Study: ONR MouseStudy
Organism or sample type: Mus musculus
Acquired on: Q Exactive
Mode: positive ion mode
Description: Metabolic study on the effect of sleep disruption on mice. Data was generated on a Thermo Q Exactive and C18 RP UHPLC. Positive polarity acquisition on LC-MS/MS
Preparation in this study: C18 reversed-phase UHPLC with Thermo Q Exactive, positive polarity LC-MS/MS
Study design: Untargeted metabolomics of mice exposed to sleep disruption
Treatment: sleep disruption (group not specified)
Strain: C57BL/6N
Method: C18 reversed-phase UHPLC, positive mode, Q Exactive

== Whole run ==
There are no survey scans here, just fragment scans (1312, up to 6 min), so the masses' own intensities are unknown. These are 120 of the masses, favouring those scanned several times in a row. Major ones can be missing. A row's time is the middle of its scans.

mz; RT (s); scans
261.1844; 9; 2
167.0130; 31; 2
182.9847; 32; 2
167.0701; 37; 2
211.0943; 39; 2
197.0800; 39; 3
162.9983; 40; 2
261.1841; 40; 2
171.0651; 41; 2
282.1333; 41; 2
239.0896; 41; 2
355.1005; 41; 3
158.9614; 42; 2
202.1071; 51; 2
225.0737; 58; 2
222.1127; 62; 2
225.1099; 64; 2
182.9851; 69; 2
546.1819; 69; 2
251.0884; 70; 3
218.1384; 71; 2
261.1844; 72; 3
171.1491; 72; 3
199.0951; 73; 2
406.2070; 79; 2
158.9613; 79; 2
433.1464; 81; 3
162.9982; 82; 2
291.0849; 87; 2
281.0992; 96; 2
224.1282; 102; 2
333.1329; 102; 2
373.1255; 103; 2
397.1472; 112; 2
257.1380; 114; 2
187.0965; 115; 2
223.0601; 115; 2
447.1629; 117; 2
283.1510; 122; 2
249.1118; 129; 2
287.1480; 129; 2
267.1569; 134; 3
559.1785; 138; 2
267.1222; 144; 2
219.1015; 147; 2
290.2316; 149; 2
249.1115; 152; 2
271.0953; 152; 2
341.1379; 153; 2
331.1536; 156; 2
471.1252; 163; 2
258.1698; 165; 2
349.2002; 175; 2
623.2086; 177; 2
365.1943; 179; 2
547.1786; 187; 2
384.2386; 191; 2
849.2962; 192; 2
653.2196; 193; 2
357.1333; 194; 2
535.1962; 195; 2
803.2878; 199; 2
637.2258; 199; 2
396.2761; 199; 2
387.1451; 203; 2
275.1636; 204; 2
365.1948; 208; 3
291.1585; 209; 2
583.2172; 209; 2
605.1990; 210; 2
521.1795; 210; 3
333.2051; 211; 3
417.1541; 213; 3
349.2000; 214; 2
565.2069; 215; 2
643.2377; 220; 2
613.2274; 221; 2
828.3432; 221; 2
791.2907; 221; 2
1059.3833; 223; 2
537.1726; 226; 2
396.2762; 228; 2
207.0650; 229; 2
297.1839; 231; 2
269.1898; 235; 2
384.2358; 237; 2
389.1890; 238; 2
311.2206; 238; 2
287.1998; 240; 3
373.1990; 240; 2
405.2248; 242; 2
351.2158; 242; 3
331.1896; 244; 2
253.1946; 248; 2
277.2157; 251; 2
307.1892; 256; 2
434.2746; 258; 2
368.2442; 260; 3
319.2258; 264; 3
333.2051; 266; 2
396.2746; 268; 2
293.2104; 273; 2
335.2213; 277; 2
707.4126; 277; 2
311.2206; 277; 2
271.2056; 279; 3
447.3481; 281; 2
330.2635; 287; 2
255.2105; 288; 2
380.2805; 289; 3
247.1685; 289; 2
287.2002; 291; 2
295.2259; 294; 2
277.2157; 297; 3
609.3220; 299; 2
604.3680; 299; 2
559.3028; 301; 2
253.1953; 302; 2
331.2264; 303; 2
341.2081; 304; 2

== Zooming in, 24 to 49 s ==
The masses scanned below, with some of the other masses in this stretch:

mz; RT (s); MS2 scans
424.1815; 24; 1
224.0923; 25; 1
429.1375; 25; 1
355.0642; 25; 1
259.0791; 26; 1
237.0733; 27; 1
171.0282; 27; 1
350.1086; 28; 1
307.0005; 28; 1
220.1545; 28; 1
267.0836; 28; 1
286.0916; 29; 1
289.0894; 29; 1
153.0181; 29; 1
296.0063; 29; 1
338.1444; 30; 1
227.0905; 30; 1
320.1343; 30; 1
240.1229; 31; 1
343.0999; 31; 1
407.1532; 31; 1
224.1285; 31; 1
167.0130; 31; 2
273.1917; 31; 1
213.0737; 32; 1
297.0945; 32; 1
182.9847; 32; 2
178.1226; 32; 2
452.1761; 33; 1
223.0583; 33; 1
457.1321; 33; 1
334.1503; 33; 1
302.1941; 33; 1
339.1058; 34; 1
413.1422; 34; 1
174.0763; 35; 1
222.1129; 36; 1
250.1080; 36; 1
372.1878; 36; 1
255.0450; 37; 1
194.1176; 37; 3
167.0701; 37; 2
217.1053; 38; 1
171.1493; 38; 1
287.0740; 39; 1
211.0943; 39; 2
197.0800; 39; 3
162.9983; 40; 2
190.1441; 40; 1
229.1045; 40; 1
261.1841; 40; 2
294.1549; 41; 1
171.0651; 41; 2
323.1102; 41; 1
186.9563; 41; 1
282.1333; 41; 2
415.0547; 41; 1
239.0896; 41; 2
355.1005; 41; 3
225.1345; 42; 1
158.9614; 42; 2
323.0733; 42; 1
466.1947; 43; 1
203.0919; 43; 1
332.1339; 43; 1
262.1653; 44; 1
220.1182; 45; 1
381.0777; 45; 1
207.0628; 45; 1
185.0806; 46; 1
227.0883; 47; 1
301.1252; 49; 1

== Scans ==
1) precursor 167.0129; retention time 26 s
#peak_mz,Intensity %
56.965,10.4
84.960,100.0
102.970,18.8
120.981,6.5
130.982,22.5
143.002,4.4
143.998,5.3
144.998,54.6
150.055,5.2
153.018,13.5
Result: Likely inorganic or metal-containing ion. Estimated probability 0.80.

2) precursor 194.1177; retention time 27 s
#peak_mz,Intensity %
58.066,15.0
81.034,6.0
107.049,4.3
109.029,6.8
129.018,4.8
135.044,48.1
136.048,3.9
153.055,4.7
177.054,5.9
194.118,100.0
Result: The ion is C11H16NO2+. Estimated probability 1.00.
Peak assignments:
194.118 = precursor
135.044 = C8H7O2+ loss of C3H9N
109.029 = C6H5O2+ loss of C5H11N
107.049 = C7H7O+ loss of C4H9NO
81.034 = C5H5O+
58.066 = C3H8N+

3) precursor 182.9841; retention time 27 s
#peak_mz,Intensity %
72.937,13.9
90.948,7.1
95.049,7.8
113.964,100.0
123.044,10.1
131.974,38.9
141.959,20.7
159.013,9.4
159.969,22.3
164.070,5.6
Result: Likely inorganic or metal-containing ion. Estimated probability 0.80.

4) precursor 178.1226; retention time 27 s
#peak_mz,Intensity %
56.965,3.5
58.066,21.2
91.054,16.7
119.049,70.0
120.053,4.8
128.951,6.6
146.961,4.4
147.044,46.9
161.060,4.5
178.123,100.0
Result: Likely trimethyl(phenacyl)azanium, C[N+](C)(C)CC(=O)c1ccccc1 (C11H16NO, [M]+). This scan alone may not settle the call. Estimated probability 0.72.
Chance of each structure for C11H16NO [M]+:
trimethyl(phenacyl)azanium, C[N+](C)(C)CC(=O)c1ccccc1: 0.72
other: 0.28
Peak assignments:
178.123 = precursor
119.049 = C8H7O+ loss of C3H9N
91.054 = C7H7+ loss of C4H9NO
58.066 = C3H8N+ dimethyliminium

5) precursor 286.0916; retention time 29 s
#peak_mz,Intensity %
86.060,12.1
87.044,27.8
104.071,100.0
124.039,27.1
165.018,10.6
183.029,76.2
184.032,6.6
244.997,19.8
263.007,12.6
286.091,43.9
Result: Ion formula probably C12H16NO7+. Estimated probability 0.55.
Peak assignments:
286.091 = precursor
183.029 = C8H7O5+
165.018 = C8H5O4+
124.039 = C6H6NO2+
104.071 = C4H10NO2+
87.044 = C4H7O2+
86.060 = C4H8NO+

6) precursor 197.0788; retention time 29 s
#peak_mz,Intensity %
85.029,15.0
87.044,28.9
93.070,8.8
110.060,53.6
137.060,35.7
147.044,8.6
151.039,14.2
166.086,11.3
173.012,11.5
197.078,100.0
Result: Fragments with one fitting formula: 87.044 C4H7O2+, 85.029 C4H5O2+. No formula scored well. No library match.

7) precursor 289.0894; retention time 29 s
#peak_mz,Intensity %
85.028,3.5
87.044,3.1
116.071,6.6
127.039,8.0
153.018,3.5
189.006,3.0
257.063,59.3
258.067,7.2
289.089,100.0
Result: Ion formula probably C10H18NaO8+. This scan alone may not settle the call. Estimated probability 0.83.
Peak assignments:
289.089 = precursor
257.063 = C9H14NaO7+ loss of CH4O
153.018 = C7H5O4+
127.039 = C6H7O3+
87.044 = C4H7O2+
85.028 = C4H5O2+

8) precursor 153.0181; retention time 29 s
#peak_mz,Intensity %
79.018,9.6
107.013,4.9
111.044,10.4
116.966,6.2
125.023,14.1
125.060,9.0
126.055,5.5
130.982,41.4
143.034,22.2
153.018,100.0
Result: The ion is C7H5O4+.

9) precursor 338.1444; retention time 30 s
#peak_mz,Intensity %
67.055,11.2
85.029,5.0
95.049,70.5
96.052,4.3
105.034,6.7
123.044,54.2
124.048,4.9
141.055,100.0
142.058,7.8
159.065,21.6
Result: C13H24NO9+; most likely C13H20O9 as [M+NH4]+. No structure assigned. Estimated probability 0.99.
Peak assignments:
159.065 = C7H11O4+
141.055 = C7H9O3+
123.044 = C7H7O2+
105.034 = C7H5O+
95.049 = C6H7O+
85.029 = C4H5O2+
67.055 = C5H7+

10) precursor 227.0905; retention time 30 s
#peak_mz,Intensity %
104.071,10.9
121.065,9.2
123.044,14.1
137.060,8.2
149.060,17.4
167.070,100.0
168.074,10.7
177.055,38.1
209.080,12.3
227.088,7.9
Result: C11H15O5+; most likely C11H14O5 as [M+H]+. No structure assigned. Estimated probability 0.96.
Peak assignments:
209.080 = C11H13O4+ loss of H2O
177.055 = C10H9O3+
167.070 = C9H11O3+ loss of C2H4O2
149.060 = C9H9O2+ loss of C2H6O3
137.060 = C8H9O2+ loss of C3H6O3
123.044 = C7H7O2+
121.065 = C8H9O+

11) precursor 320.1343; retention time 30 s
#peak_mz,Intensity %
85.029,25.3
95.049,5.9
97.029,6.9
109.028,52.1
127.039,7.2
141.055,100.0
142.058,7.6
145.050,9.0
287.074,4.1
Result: C13H22NO8+; most likely C13H18O8 as [M+NH4]+. No structure assigned. Estimated probability 0.99. Class: Organooxygen compounds.
Chance of each structure for C13H18O8 [M+NH4]+:
Methoxybenzenediol + O-Hex, COc1cc(O)ccc1OC1OC(CO)C(O)C(O)C1O: 0.26
COc1cc(O)cc(OC2OC(CO)C(O)C(O)C2O)c1: 0.13
Tachioside, COc1cc(OC2OC(CO)C(O)C(O)C2O)ccc1O: 0.12
COc1ccc(O)c(OC2OC(CO)C(O)C(O)C2O)c1: 0.07
COc1c(O)cccc1OC1OC(CO)C(O)C(O)C1O: 0.06
other: 0.36
Peak assignments:
145.050 = C6H9O4+
141.055 = C7H9O3+
127.039 = C6H7O3+
109.028 = C6H5O2+
97.029 = C5H5O2+
95.049 = C6H7O+
85.029 = C4H5O2+

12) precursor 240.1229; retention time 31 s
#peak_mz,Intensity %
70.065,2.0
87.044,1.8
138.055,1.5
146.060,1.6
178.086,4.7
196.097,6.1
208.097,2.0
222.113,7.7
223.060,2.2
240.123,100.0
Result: C12H18NO4+; most likely C12H17NO4 as [M+H]+. No structure assigned. Estimated probability 0.71.
Peak assignments:
240.123 = precursor
222.113 = C12H16NO3+ loss of H2O
208.097 = C11H14NO3+ loss of CH4O
196.097 = C10H14NO3+ loss of C2H4O
178.086 = C10H12NO2+ loss of C2H6O2
146.060 = C9H8NO+
138.055 = C7H8NO2+
87.044 = C4H7O2+
70.065 = C4H8N+

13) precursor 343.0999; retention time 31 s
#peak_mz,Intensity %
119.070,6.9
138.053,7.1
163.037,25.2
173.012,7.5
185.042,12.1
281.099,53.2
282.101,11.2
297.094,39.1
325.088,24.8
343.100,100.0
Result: Appears at about the same time as scan 9, and the two masses fit one molecule, C13H20O9, as [M+NH4]+ there and [M+Na]+ here. That would make the ion C13H20NaO9+.
Peak assignments:
343.100 = precursor
325.088 = C13H18NaO8+ loss of H2O
297.094 = C12H18NaO7+ loss of CH2O2
281.099 = C12H18NaO6+ loss of CH2O3
185.042 = C6H10NaO5+
163.037 = C7H8NaO3+
119.070 = C5H11O3+

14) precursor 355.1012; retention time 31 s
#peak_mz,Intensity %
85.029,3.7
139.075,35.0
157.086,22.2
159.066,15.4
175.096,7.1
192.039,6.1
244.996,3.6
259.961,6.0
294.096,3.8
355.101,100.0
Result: Ion formula probably C16H19O9+. This scan alone may not settle the call. Estimated probability 0.77.
Chance of each structure for C16H18O9 [M+H]+:
Cc1cc(=O)c2ccc(O)c(OC3OC(CO)C(O)C(O)C3O)c2o1: 0.06
C=Cc1oc2c(O)c(OC3OC(CO)C(O)C(O)C3O)ccc2c1O: 0.04
CC=C1Oc2c(ccc(OC3OC(CO)C(O)C(O)C3O)c2O)C1=O: 0.03
other: 0.87
Peak assignments:
355.101 = precursor
175.096 = C8H15O4+
159.066 = C7H11O4+
157.086 = C8H13O3+
139.075 = C8H11O2+
85.029 = C4H5O2+

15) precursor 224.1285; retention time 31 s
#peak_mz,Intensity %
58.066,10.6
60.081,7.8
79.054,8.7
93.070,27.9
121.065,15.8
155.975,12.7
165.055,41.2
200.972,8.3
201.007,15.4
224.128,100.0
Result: The ion is C12H18NO3+. Estimated probability 1.00.
Peak assignments:
224.128 = precursor
165.055 = C9H9O3+ loss of C3H9N
121.065 = C8H9O+
93.070 = C7H9+
79.054 = C6H7+
60.081 = C3H10N+
58.066 = C3H8N+

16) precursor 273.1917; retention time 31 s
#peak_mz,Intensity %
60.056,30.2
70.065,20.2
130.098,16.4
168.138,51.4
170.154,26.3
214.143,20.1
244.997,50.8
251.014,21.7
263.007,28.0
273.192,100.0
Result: Ion formula probably C12H25N4O3+. Estimated probability 0.55. Class: Carboxylic acids and derivatives.
Peak assignments:
273.192 = precursor
214.143 = C11H20NO3+ loss of CH5N3
170.154 = C10H20NO+
168.138 = C10H18NO+
130.098 = C5H12N3O+
70.065 = C4H8N+

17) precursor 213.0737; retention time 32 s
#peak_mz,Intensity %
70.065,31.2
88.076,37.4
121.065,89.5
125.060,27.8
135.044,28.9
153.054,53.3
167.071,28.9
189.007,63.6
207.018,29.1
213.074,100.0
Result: Fragments with one fitting formula: 70.065 C4H8N+. No formula scored well. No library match.

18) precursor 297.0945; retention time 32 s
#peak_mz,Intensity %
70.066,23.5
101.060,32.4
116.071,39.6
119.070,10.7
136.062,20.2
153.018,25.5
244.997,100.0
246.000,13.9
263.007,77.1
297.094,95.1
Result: Fragments with one fitting formula: 119.070 C5H11O3+, 116.071 C5H10NO2+, 70.066 C4H8N+. No formula scored well. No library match.

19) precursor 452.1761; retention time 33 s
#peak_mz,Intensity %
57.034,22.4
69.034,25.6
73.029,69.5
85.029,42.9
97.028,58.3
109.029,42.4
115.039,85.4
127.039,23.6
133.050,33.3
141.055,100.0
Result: C18H30NO12+; most likely C18H26O12 as [M+NH4]+. No structure assigned. Estimated probability 0.99. Class: Organooxygen compounds.
Peak assignments:
141.055 = C7H9O3+
133.050 = C5H9O4+
127.039 = C6H7O3+
115.039 = C5H7O3+
109.029 = C6H5O2+
97.028 = C5H5O2+
85.029 = C4H5O2+
73.029 = C3H5O2+
69.034 = C4H5O+
57.034 = C3H5O+

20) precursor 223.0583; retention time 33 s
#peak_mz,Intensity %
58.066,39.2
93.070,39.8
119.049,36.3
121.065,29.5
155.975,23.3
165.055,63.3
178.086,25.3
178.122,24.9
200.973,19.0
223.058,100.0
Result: Fragments with one fitting formula: 121.065 C8H9O+, 93.070 C7H9+, 58.066 C3H8N+. No formula scored well. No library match.

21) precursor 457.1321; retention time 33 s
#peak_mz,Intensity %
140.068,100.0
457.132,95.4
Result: Appears at about the same time as scan 19, and together they fit one molecule, C18H26O12, as [M+NH4]+ there and [M+Na]+ here. That would make the ion C18H26NaO12+.

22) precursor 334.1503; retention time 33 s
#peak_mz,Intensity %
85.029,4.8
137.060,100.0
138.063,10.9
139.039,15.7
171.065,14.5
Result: [M+NH4]+ of C14H20O8; probably 2-Hydroxy-4-(2-hydroxyethyl)phenyl-beta-D-glucopyranoside, OCCc1ccc(OC2OC(CO)C(O)C(O)C2O)c(O)c1 or a near isomer. Estimated probability 0.72. Class: Organooxygen compounds.
Peak assignments:
171.065 = C8H11O4+
139.039 = C7H7O3+
137.060 = C8H9O2+
85.029 = C4H5O2+

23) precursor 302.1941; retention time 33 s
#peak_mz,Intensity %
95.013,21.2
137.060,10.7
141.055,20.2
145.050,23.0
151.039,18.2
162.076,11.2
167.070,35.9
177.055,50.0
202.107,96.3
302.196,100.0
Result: Ion formula probably C15H28NO5+. This scan alone may not settle the call. Estimated probability 0.72.
Chance of each structure for C15H27NO5 [M+H]+:
CC1(C)CC(OC(=O)CCC(=O)O)CC(C)(C)N1CCO: 0.44
other: 0.56
Peak assignments:
302.196 = precursor
202.107 = C9H16NO4+
162.076 = C6H12NO4+
151.039 = C8H7O3+
145.050 = C6H9O4+
141.055 = C7H9O3+
137.060 = C8H9O2+
95.013 = C5H3O2+

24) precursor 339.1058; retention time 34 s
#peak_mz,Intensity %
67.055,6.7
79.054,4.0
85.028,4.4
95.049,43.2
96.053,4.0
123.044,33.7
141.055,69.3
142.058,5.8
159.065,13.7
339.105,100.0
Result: Comes out with scan 22, and together they fit one molecule, C14H20O8, as [M+NH4]+ there and [M+Na]+ here. [M+Na]+ of C14H20O8; a weak lead is 2-Hydroxy-4-(2-hydroxyethyl)phenyl-beta-D-glucopyranoside, OCCc1ccc(OC2OC(CO)C(O)C(O)C2O)c(O)c1 or something close to it. Estimated probability 0.68. Class: Organooxygen compounds. Another ion of the same compound would help confirm this.
Peak assignments:
339.105 = precursor
159.065 = C7H11O4+
141.055 = C7H9O3+
123.044 = C7H7O2+
95.049 = C6H7O+
85.028 = C4H5O2+
79.054 = C6H7+
67.055 = C5H7+

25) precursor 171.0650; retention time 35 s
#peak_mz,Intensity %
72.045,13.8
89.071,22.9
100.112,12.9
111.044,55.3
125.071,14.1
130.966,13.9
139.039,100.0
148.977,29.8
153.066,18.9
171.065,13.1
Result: C8H11O4+; most likely C8H10O4 as [M+H]+. No structure assigned. Estimated probability 0.96.
Peak assignments:
171.065 = precursor
139.039 = C7H7O3+ loss of CH4O
111.044 = C6H7O2+ loss of C2H4O2

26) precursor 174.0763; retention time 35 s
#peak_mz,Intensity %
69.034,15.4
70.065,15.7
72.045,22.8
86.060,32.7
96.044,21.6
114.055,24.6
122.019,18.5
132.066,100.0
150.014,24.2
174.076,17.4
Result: C7H12NO4+; most likely C7H11NO4 as [M+H]+. No structure assigned. Estimated probability 0.85.
Chance of each structure for C7H11NO4 [M+H]+:
Oxaceprol, CC(=O)N1CC(O)CC1C(=O)O: 0.15
other: 0.85
Peak assignments:
174.076 = precursor
132.066 = C5H10NO3+ loss of C2H2O
114.055 = C5H8NO2+ loss of C2H4O2
96.044 = C5H6NO+ loss of C2H6O3
86.060 = C4H8NO+ loss of C3H4O3
72.045 = C3H6NO+
70.065 = C4H8N+
69.034 = C4H5O+

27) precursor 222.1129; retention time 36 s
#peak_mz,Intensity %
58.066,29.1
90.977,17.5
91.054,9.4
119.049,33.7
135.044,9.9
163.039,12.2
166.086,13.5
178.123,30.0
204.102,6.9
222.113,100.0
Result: The ion is C12H16NO3+. Estimated probability 1.00.
Chance of each structure for C12H16NO3 [M]+:
C[N+](C)(C)CC(=O)c1ccc(C(=O)O)cc1 (in silico): 0.09
C[N+](C)(C)C(C(=O)O)C(=O)c1ccccc1 (in silico): 0.07
other: 0.84
Peak assignments:
222.113 = precursor
204.102 = C12H14NO2+ loss of H2O
178.123 = C11H16NO+ loss of CO2
166.086 = C9H12NO2+ loss of C3H4O
163.039 = C9H7O3+ loss of C3H9N
135.044 = C8H7O2+ loss of C4H9NO
119.049 = C8H7O+
91.054 = C7H7+
58.066 = C3H8N+

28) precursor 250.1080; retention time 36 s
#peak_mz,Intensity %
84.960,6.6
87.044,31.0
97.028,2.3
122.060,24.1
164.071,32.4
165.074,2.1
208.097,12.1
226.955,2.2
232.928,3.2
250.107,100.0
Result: The ion is C13H16NO4+. Estimated probability 0.98.
Peak assignments:
250.107 = precursor
208.097 = C11H14NO3+ loss of C2H2O
164.071 = C9H10NO2+ loss of C4H6O2
122.060 = C7H8NO+
97.028 = C5H5O2+
87.044 = C4H7O2+

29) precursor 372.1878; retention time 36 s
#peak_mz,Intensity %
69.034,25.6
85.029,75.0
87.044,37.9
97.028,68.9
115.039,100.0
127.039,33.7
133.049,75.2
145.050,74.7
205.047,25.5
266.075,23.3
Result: C14H30NO10+; most likely C14H26O10 as [M+NH4]+. No structure assigned. Estimated probability 0.94. Class: Organooxygen compounds.
Chance of each structure for C14H26O10 [M+NH4]+:
CCCOC1OC(COC2OCC(O)C(O)C2O)C(O)C(O)C1O: 0.24
CC(C)OC1OC(COC2OCC(O)C(O)C2O)C(O)C(O)C1O: 0.04
other: 0.72
Peak assignments:
145.050 = C6H9O4+
133.049 = C5H9O4+
127.039 = C6H7O3+
115.039 = C5H7O3+
97.028 = C5H5O2+
87.044 = C4H7O2+
85.029 = C4H5O2+
69.034 = C4H5O+

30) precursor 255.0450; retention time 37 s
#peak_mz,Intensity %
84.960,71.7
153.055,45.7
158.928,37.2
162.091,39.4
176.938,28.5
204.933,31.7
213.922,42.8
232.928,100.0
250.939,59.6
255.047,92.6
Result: Fragments with one fitting formula: 153.055 C8H9O3+. No formula scored well. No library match.

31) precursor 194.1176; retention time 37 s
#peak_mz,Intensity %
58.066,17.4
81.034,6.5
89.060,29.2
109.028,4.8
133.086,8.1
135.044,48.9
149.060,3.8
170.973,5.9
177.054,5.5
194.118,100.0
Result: The ion is C11H16NO2+. Estimated probability 0.93.
Chance of each structure for C11H16NO2 [M]+:
(4-carboxyphenyl)methyl-trimethylazanium, C[N+](C)(C)Cc1ccc(C(=O)O)cc1: 0.10
other: 0.90
Peak assignments:
194.118 = precursor
149.060 = C9H9O2+ loss of C2H7N
135.044 = C8H7O2+ loss of C3H9N
109.028 = C6H5O2+ loss of C5H11N
81.034 = C5H5O+
58.066 = C3H8N+

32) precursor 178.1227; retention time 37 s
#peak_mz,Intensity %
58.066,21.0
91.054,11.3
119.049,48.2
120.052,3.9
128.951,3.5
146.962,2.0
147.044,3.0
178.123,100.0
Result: The ion is C11H16NO+. Estimated probability 1.00. Class: Benzene and substituted derivatives.
Chance of each structure for C11H16NO [M]+:
(3-formylphenyl)methyl-trimethylazanium, C[N+](C)(C)Cc1cccc(C=O)c1: 0.18
(2-formylphenyl)methyl-trimethylazanium, C[N+](C)(C)Cc1ccccc1C=O: 0.18
trimethyl(phenacyl)azanium, C[N+](C)(C)CC(=O)c1ccccc1: 0.16
(4-formylphenyl)methyl-trimethylazanium, C[N+](C)(C)Cc1ccc(C=O)cc1: 0.04
other: 0.44
Peak assignments:
178.123 = precursor
119.049 = C8H7O+ loss of C3H9N
91.054 = C7H7+ loss of C4H9NO
58.066 = C3H8N+

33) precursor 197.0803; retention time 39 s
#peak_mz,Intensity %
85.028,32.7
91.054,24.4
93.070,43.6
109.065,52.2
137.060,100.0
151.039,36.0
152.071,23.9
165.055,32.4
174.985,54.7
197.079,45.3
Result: The ion is C10H13O4+. Estimated probability 1.00.
Peak assignments:
197.079 = precursor
165.055 = C9H9O3+ loss of CH4O
151.039 = C8H7O3+ loss of C2H6O
137.060 = C8H9O2+ loss of C2H4O2
109.065 = C7H9O+ loss of C3H4O3
93.070 = C7H9+
91.054 = C7H7+
85.028 = C4H5O2+

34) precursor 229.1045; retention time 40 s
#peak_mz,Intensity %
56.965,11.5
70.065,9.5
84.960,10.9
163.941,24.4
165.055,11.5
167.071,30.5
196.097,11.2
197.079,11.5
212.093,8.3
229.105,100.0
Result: Losses from the precursor: CH4O to 197.079. Fragments with one fitting formula: 70.065 C4H8N+. No formula scored well. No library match.

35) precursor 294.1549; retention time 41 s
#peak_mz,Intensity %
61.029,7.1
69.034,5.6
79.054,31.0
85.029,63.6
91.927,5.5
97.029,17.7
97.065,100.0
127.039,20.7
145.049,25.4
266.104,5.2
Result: C12H24NO7+; most likely C12H20O7 as [M+NH4]+. No structure assigned. Estimated probability 0.97. Class: Organooxygen compounds.
Chance of each structure for C12H20O7 [M+NH4]+:
O=C1CCC(OC2OC(CO)C(O)C(O)C2O)CC1: 0.07
OCC1OC(OC2CC=CCC2O)C(O)C(O)C1O (in silico): 0.06
other: 0.87
Peak assignments:
145.049 = C6H9O4+
127.039 = C6H7O3+
97.065 = C6H9O+
97.029 = C5H5O2+
85.029 = C4H5O2+
79.054 = C6H7+
69.034 = C4H5O+
61.029 = C2H5O2+

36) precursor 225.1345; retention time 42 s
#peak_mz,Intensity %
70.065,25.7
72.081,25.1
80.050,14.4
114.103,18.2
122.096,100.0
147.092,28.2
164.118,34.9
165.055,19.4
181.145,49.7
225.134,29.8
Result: C10H17N4O2+; most likely C10H16N4O2 as [M+H]+. No structure assigned. Estimated probability 0.71.
Peak assignments:
225.134 = precursor
181.145 = C9H17N4+ loss of CO2
164.118 = C9H14N3+ loss of CH3NO2
147.092 = C9H11N2+ loss of CH6N2O2
122.096 = C8H12N+
114.103 = C5H12N3+
80.050 = C5H6N+
72.081 = C4H10N+
70.065 = C4H8N+

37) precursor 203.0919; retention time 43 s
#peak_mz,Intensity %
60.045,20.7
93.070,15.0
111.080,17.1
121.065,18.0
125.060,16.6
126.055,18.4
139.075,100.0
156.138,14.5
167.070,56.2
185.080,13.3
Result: C9H15O5+; most likely C9H14O5 as [M+H]+. No structure assigned. Estimated probability 0.93.
Peak assignments:
185.080 = C9H13O4+ loss of H2O
167.070 = C9H11O3+ loss of 2 H2O
139.075 = C8H11O2+ loss of CH2O2 + H2O
125.060 = C7H9O2+ loss of C2H6O3
121.065 = C8H9O+
111.080 = C7H11O+ loss of C2H4O4
93.070 = C7H9+

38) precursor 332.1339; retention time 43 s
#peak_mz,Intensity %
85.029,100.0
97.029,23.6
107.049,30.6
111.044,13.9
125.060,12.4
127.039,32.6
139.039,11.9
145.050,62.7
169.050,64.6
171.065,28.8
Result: C14H22NO8+; most likely C14H18O8 as [M+NH4]+. No structure assigned. Estimated probability 0.92. Class: Organooxygen compounds.
Chance of each structure for C14H18O8 [M+NH4]+:
O=C(O)Cc1ccc(OC2OC(CO)C(O)C(O)C2O)cc1: 0.24
O=C(Cc1ccc(O)cc1)OC1OC(CO)C(O)C(O)C1O (in silico): 0.05
2-Hydroxyphenylacetic acid O-b-glucoside, O=C(O)Cc1ccccc1OC1OC(CO)C(O)C(O)C1O: 0.04
Mandelic acid O-Glucopyranoside, O=C(O)C(OC1OC(CO)C(O)C(O)C1O)c1ccccc1: 0.04
other: 0.63
Peak assignments:
171.065 = C8H11O4+
169.050 = C8H9O4+
145.050 = C6H9O4+
139.039 = C7H7O3+
127.039 = C6H7O3+
125.060 = C7H9O2+
111.044 = C6H7O2+
107.049 = C7H7O+
97.029 = C5H5O2+
85.029 = C4H5O2+

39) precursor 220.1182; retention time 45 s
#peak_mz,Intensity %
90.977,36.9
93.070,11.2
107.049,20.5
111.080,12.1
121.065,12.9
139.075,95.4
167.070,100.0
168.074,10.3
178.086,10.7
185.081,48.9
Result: Comes out with scan 37, and together they fit one molecule, C9H14O5, as [M+H]+ there and [M+NH4]+ here. The ion is then C9H18NO5+.
Peak assignments:
185.081 = C9H13O4+ loss of H2O + NH3
167.070 = C9H11O3+ loss of 2 H2O + NH3
139.075 = C8H11O2+
121.065 = C8H9O+
111.080 = C7H11O+
107.049 = C7H7O+
93.070 = C7H9+

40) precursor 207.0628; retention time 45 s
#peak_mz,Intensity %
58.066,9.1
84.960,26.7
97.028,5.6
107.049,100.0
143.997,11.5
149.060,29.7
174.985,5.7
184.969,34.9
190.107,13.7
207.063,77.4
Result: The ion is C9H12NaO4+. Another ion of the same compound would help confirm this. Estimated probability 0.97.
Peak assignments:
207.063 = precursor
149.060 = C9H9O2+
107.049 = C7H7O+
97.028 = C5H5O2+

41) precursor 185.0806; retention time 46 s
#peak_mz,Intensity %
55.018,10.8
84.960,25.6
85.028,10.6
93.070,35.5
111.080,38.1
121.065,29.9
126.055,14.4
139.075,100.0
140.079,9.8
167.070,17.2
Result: Appears at about the same time as scan 37, and the two masses fit one molecule, C9H14O5, as [M+H]+ there and [M+H-H2O]+ here. That would make the ion C9H13O4+.
Peak assignments:
167.070 = C9H11O3+ loss of H2O
139.075 = C8H11O2+ loss of CH2O2
121.065 = C8H9O+ loss of CH2O2 + H2O
111.080 = C7H11O+ loss of C2H2O3
93.070 = C7H9+ loss of C2H4O4
85.028 = C4H5O2+
55.018 = C3H3O+

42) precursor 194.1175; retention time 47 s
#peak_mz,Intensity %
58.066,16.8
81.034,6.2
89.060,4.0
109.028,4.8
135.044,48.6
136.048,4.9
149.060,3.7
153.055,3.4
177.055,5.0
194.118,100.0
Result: The ion is C11H16NO2+. Estimated probability 1.00.
Peak assignments:
194.118 = precursor
149.060 = C9H9O2+ loss of C2H7N
135.044 = C8H7O2+ loss of C3H9N
109.028 = C6H5O2+ loss of C5H11N
81.034 = C5H5O+
58.066 = C3H8N+

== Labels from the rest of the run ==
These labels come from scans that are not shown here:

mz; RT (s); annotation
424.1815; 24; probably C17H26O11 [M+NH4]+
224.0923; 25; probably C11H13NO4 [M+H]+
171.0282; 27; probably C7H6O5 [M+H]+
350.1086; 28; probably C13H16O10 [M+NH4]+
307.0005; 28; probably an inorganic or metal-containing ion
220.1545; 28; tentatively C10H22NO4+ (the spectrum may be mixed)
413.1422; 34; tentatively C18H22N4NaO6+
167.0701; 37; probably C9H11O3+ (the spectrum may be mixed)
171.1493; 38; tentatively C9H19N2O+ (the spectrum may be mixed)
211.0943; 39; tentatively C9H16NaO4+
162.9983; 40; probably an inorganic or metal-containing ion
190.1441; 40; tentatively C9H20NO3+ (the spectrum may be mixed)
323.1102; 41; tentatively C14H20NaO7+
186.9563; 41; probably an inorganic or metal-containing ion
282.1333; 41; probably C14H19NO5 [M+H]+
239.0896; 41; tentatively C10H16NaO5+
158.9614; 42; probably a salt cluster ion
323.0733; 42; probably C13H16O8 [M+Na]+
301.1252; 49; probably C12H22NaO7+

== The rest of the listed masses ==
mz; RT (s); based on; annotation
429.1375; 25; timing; probably [M+Na]+ of the molecule that gives 424.1815 (C17H26O11)
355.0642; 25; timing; probably [M+Na]+ of the molecule that gives 350.1086 (C13H16O10)
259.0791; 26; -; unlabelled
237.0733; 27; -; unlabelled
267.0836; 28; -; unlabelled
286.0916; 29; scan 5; tentatively C12H16NO7+
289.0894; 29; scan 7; tentatively C10H18NaO8+
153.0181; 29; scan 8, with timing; probably [M+H-H2O]+ of the molecule that gives 171.0282 (C7H6O5)
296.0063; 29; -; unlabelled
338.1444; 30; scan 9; probably C13H20O9 [M+NH4]+
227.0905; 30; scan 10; probably C11H14O5 [M+H]+
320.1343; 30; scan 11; probably C13H18O8 [M+NH4]+
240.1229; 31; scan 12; probably C12H17NO4 [M+H]+
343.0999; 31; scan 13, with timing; probably [M+Na]+ of the molecule that gives 338.1444 (C13H20O9)
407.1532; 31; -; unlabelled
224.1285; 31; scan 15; C12H18NO3+
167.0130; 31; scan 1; probably an inorganic or metal-containing ion
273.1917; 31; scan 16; tentatively C12H25N4O3+
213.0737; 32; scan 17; unlabelled
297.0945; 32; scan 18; unlabelled
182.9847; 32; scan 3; probably an inorganic or metal-containing ion
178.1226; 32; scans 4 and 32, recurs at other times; likely trimethyl(phenacyl)azanium, C11H16NO [M]+ (perhaps background, or a peak's tail)
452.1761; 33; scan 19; probably C18H26O12 [M+NH4]+
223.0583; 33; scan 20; unlabelled
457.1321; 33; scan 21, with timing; probably [M+Na]+ of the molecule that gives 452.1761 (C18H26O12)
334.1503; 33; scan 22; likely 2-Hydroxy-4-(2-hydroxyethyl)phenyl-beta-D-glucopyranoside or an isomer, C14H20O8 [M+NH4]+
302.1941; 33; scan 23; tentatively C15H28NO5+
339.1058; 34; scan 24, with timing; probably [M+Na]+ of the molecule that gives 334.1503 (C14H20O8)
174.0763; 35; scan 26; probably C7H11NO4 [M+H]+
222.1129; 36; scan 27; C12H16NO3+
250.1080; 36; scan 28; C13H16NO4+
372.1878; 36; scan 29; probably C14H26O10 [M+NH4]+
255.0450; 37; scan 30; unlabelled
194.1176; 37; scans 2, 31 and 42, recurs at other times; C11H16NO2+ (perhaps background, or a peak's tail)
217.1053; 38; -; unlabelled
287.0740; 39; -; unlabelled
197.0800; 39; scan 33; C10H13O4+
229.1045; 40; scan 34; unlabelled
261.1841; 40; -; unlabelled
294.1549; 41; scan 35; probably C12H20O7 [M+NH4]+
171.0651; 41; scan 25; probably C8H10O4 [M+H]+
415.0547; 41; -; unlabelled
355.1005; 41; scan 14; tentatively C16H19O9+
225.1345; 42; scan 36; probably C10H16N4O2 [M+H]+
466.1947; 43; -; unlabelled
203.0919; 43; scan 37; probably C9H14O5 [M+H]+
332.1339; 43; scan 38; probably C14H18O8 [M+NH4]+
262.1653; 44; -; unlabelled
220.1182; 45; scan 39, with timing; probably [M+NH4]+ of the molecule that gives 203.0919 (C9H14O5)
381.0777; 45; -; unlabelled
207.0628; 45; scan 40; probably C9H12NaO4+
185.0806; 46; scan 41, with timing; probably [M+H-H2O]+ of the molecule that gives 203.0919 (C9H14O5)
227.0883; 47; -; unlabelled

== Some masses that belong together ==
- At 24 s, 2 masses probably come from one molecule, C17H26O11: 424.1815 [M+NH4]+ and 429.1375 [M+Na]+.
- At 27 s, 2 masses probably come from one molecule, C7H6O5: 171.0282 [M+H]+ and 153.0181 [M+H-H2O]+.
- At 28 s, 2 masses probably come from one molecule, C13H16O10: 350.1086 [M+NH4]+ and 355.0642 [M+Na]+.
- At 30 s, 2 masses probably come from one molecule, C13H20O9: 338.1444 [M+NH4]+ and 343.0999 [M+Na]+.
- At 33 s, 2 masses probably come from one molecule, C18H26O12: 452.1761 [M+NH4]+ and 457.1321 [M+Na]+.
- At 33 s, 2 masses probably come from one molecule, likely 2-Hydroxy-4-(2-hydroxyethyl)phenyl-beta-D-glucopyranoside or an isomer (C14H20O8): 334.1503 [M+NH4]+ and 339.1058 [M+Na]+.
- At 43 s, 3 masses probably come from one molecule, C9H14O5: 203.0919 [M+H]+, 220.1182 [M+NH4]+ and 185.0806 [M+H-H2O]+.